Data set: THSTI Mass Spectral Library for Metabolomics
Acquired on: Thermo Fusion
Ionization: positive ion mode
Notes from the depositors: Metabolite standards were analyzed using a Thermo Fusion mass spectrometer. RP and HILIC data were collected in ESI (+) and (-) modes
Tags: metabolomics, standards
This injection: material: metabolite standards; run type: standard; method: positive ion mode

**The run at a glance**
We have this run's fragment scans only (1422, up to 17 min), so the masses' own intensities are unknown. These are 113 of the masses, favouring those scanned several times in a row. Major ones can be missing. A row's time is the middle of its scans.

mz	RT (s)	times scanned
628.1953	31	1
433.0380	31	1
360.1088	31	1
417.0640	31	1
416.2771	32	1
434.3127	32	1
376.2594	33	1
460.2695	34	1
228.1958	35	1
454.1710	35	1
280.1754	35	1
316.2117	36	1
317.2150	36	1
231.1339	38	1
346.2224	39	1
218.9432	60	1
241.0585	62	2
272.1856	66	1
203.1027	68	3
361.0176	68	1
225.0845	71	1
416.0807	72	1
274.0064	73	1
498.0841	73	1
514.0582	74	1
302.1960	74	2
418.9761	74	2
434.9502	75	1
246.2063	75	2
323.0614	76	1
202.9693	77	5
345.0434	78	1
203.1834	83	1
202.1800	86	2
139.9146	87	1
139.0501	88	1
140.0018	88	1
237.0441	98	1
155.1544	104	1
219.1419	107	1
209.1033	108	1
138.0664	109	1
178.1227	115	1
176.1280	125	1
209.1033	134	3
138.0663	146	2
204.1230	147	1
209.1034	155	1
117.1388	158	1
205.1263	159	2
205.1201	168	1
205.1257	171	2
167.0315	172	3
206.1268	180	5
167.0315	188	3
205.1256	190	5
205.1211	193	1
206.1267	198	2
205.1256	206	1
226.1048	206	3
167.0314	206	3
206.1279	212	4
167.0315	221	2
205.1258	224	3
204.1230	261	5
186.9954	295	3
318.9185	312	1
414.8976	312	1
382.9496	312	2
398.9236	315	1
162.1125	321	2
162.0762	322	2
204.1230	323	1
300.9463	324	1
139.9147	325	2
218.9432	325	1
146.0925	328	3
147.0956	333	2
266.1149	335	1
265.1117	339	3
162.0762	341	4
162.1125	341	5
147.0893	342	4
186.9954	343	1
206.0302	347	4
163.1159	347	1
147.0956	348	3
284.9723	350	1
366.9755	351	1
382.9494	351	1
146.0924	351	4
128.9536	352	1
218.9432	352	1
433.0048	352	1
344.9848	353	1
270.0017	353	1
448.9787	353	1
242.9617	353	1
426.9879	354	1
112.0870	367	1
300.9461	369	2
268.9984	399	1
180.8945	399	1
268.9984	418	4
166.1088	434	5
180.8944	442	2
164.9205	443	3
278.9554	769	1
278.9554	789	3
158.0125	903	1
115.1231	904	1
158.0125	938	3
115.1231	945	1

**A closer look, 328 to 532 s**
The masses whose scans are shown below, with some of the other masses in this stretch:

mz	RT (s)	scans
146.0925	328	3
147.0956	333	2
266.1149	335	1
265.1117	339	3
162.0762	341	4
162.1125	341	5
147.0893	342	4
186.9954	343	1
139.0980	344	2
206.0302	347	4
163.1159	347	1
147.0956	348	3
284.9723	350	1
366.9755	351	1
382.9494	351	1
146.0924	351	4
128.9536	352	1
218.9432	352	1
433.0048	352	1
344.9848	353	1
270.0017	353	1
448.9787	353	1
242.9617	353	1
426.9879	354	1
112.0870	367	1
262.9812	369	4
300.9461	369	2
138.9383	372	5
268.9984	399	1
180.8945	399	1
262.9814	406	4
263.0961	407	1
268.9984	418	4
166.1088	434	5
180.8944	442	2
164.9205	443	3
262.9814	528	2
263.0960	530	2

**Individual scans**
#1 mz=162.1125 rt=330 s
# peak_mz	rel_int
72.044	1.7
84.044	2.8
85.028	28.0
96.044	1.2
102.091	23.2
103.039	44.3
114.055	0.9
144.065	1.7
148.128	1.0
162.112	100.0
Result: Composition C7H16NO3+; not identified further. Estimated probability 1.00.
Peak assignments:
162.112: precursor
103.039: C4H7O3+ loss of C3H9N
102.091: C5H12NO+ loss of C2H4O2
85.028: C4H5O2+
84.044: C4H6NO+

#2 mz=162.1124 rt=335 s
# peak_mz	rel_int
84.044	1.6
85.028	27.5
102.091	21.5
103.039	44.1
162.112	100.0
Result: Composition C7H16NO3+; not identified further. Estimated probability 1.00.
Peak assignments:
162.112: precursor
103.039: C4H7O3+ loss of C3H9N
102.091: C5H12NO+ loss of C2H4O2
85.028: C4H5O2+

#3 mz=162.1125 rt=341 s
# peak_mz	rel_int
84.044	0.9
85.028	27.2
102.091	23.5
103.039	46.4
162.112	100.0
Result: Composition C7H16NO3+; not identified further. Estimated probability 1.00.
Peak assignments:
162.112: precursor
103.039: C4H7O3+ loss of C3H9N
102.091: C5H12NO+ loss of C2H4O2
85.028: C4H5O2+

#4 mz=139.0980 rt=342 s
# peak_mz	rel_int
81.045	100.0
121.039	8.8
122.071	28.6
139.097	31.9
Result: Composition C6H11N4+; not identified further. Estimated probability 1.00. Class: Diazines.
Peak assignments:
139.097: precursor
122.071: C6H8N3+ loss of NH3
81.045: C4H5N2+ loss of C2H6N2

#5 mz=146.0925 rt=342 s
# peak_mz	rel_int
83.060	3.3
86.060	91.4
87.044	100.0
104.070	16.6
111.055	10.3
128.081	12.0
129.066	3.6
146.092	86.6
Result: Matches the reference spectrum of 4-guanidinobutanoic acid. Formula C5H11N3O2, ion [M+H]+, structure N=C(N)NCCCC(=O)O. Compound class: Organic acids and derivatives > Carboxylic acids and derivatives.
Peak assignments:
146.092: precursor
129.066: C5H9N2O2+ loss of NH3
128.081: C5H10N3O+ loss of H2O
111.055: C5H7N2O+ loss of H2O + NH3
104.070: C4H10NO2+ loss of CH2N2
87.044: C4H7O2+ (piece *CCCC(=O)O)
86.060: C4H8NO+ loss of CH4N2O
83.060: C4H7N2+ loss of CH5NO2

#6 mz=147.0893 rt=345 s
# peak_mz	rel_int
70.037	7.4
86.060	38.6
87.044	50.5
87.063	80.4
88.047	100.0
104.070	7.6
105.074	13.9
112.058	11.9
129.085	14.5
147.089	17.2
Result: Small ions: 104.070 C4H10NO2+, 87.044 C4H7O2+, 86.060 C4H8NO+. No confident formula. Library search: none.

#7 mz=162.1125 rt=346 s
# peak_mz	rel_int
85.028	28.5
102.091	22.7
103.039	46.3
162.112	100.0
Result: Composition C7H16NO3+; not identified further. Estimated probability 1.00.
Peak assignments:
162.112: precursor
103.039: C4H7O3+ loss of C3H9N
102.091: C5H12NO+ loss of C2H4O2
85.028: C4H5O2+

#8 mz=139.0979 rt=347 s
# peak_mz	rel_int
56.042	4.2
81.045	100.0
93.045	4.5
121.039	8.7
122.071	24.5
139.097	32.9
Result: Composition C6H11N4+; not identified further. Estimated probability 1.00. Class: Diazines.
Peak assignments:
139.097: precursor
122.071: C6H8N3+ loss of NH3
93.045: C5H5N2+ loss of CH6N2
81.045: C4H5N2+ loss of C2H6N2

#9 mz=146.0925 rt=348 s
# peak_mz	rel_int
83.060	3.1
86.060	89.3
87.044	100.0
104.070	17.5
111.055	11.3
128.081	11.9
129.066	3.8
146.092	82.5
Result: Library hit: 4-guanidinobutanoic acid; C5H11N3O2; [M+H]+; N=C(N)NCCCC(=O)O. Compound class: Organic acids and derivatives / Carboxylic acids and derivatives.
Peak assignments:
146.092: precursor
129.066: C5H9N2O2+ loss of NH3
128.081: C5H10N3O+ loss of H2O
111.055: C5H7N2O+ loss of H2O + NH3
104.070: C4H10NO2+ loss of CH2N2
87.044: C4H7O2+ (piece *CCCC(=O)O)
86.060: C4H8NO+ loss of CH4N2O
83.060: C4H7N2+ loss of CH5NO2

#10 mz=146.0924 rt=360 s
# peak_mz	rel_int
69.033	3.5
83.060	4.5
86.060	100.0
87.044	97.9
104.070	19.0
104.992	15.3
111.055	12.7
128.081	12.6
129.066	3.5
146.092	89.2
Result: 4-guanidinobutanoic acid, C5H11N3O2, [M+H]+, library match (level 2). SMILES N=C(N)NCCCC(=O)O. Class: Organic acids and derivatives > Carboxylic acids and derivatives.
Peak assignments:
146.092: precursor
129.066: C5H9N2O2+ loss of NH3
128.081: C5H10N3O+ loss of H2O
111.055: C5H7N2O+ loss of H2O + NH3
104.070: C4H10NO2+ loss of CH2N2
87.044: C4H7O2+ (piece *CCCC(=O)O)
86.060: C4H8NO+ loss of CH4N2O
83.060: C4H7N2+ loss of CH5NO2

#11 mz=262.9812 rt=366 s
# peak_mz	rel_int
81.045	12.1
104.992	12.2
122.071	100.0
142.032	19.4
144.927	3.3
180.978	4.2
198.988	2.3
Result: No confident formula. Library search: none.

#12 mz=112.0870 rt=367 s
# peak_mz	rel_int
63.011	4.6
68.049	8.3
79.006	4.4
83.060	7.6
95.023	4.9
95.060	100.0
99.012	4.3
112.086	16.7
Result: Histamine, NCCc1c[nH]cn1 or a close isomer (C5H9N3, [M+H]+). Estimated probability 0.93. Class: Organonitrogen compounds.
Ranked candidates for C5H9N3 [M+H]+:
Histamine, NCCc1c[nH]cn1, p=48%
none of these, p=52%
Peak assignments:
112.086: precursor
95.060: C5H7N2+ loss of NH3
83.060: C4H7N2+ loss of CH3N
68.049: C4H6N+ loss of CH4N2

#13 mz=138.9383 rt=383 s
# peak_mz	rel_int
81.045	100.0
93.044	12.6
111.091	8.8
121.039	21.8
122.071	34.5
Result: No confident formula. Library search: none.

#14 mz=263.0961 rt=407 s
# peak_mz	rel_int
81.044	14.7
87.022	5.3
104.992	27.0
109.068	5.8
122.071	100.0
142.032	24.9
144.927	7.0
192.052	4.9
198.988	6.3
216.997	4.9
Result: Likely formula C12H15N4OS ([M]+, ion C12H15N4OS+). Estimated probability 0.81. Class: Diazines.
Ranked candidates for C12H15N4OS [M]+:
thiamine(1+) aldehyde, Cc1ncc(C[n+]2csc(CC=O)c2C)c(N)n1, p=45%
none of these, p=55%
Peak assignments:
142.032: C6H8NOS+
122.071: C6H8N3+
81.044: C4H5N2+

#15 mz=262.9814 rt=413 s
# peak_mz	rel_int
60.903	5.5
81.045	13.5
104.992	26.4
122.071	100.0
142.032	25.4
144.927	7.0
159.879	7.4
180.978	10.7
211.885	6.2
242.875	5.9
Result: No confident formula. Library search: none.

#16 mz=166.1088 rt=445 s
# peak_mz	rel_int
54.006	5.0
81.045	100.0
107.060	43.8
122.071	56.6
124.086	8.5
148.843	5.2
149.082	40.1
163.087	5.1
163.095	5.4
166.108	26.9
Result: Likely formula C7H11N5 ([M+H]+, ion C7H12N5+). Estimated probability 0.73. Class: Diazines.
Ranked candidates for C7H11N5 [M+H]+:
Cc1ncc(CC(=N)N)c(N)n1 (in silico), p=6%
Cc1ncc(CN=CN)c(N)n1 (in silico), p=5%
none of these, p=89%
Peak assignments:
166.108: precursor
149.082: C7H9N4+ loss of NH3
124.086: C6H10N3+ loss of CH2N2
122.071: C6H8N3+ loss of CH4N2
107.060: C6H7N2+ loss of CH5N3
81.045: C4H5N2+ loss of C3H7N3

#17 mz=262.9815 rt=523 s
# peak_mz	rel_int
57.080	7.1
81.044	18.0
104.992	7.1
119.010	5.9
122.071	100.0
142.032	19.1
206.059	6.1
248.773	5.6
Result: No confident formula. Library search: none.

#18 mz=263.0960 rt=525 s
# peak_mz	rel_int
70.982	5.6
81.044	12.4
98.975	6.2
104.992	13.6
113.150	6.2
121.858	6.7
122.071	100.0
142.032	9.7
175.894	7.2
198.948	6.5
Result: Likely formula C12H15N4OS ([M]+, ion C12H15N4OS+). Estimated probability 0.80. Class: Diazines.
Ranked candidates for C12H15N4OS [M]+:
thiamine(1+) aldehyde, Cc1ncc(C[n+]2csc(CC=O)c2C)c(N)n1, p=27%
none of these, p=73%
Peak assignments:
142.032: C6H8NOS+
122.071: C6H8N3+
81.044: C4H5N2+

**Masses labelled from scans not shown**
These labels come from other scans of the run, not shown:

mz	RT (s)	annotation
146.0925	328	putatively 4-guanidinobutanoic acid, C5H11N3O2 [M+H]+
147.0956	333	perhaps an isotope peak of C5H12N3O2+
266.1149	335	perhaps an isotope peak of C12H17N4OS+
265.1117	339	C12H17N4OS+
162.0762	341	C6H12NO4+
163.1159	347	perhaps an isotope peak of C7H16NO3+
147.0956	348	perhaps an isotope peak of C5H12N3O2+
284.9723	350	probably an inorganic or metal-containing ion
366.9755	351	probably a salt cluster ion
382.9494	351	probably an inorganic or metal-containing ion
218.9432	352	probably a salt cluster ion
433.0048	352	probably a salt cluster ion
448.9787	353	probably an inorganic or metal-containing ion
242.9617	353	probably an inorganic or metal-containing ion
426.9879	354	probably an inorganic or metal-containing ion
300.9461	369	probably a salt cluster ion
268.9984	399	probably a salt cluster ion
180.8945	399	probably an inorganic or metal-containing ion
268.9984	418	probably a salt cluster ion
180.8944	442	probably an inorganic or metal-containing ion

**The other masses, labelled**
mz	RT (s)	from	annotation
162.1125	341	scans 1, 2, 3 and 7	C7H16NO3+
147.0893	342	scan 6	unassigned
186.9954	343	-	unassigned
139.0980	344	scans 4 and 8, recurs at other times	C6H11N4+ (perhaps background, or a peak's tail)
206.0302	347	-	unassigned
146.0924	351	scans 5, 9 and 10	putatively 4-guanidinobutanoic acid, C5H11N3O2 [M+H]+
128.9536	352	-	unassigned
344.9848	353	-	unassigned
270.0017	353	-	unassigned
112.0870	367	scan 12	Histamine or an isomer, C5H9N3 [M+H]+
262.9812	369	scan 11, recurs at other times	unassigned (perhaps background, or a peak's tail)
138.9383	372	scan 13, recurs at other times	unassigned (perhaps background, or a peak's tail)
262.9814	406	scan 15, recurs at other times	unassigned (perhaps background, or a peak's tail)
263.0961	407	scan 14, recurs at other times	probably C12H15N4OS [M]+ (perhaps background, or a peak's tail)
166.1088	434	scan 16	probably C7H11N5 [M+H]+
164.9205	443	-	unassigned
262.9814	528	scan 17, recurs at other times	unassigned (perhaps background, or a peak's tail)
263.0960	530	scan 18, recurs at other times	probably C12H15N4OS [M]+ (perhaps background, or a peak's tail)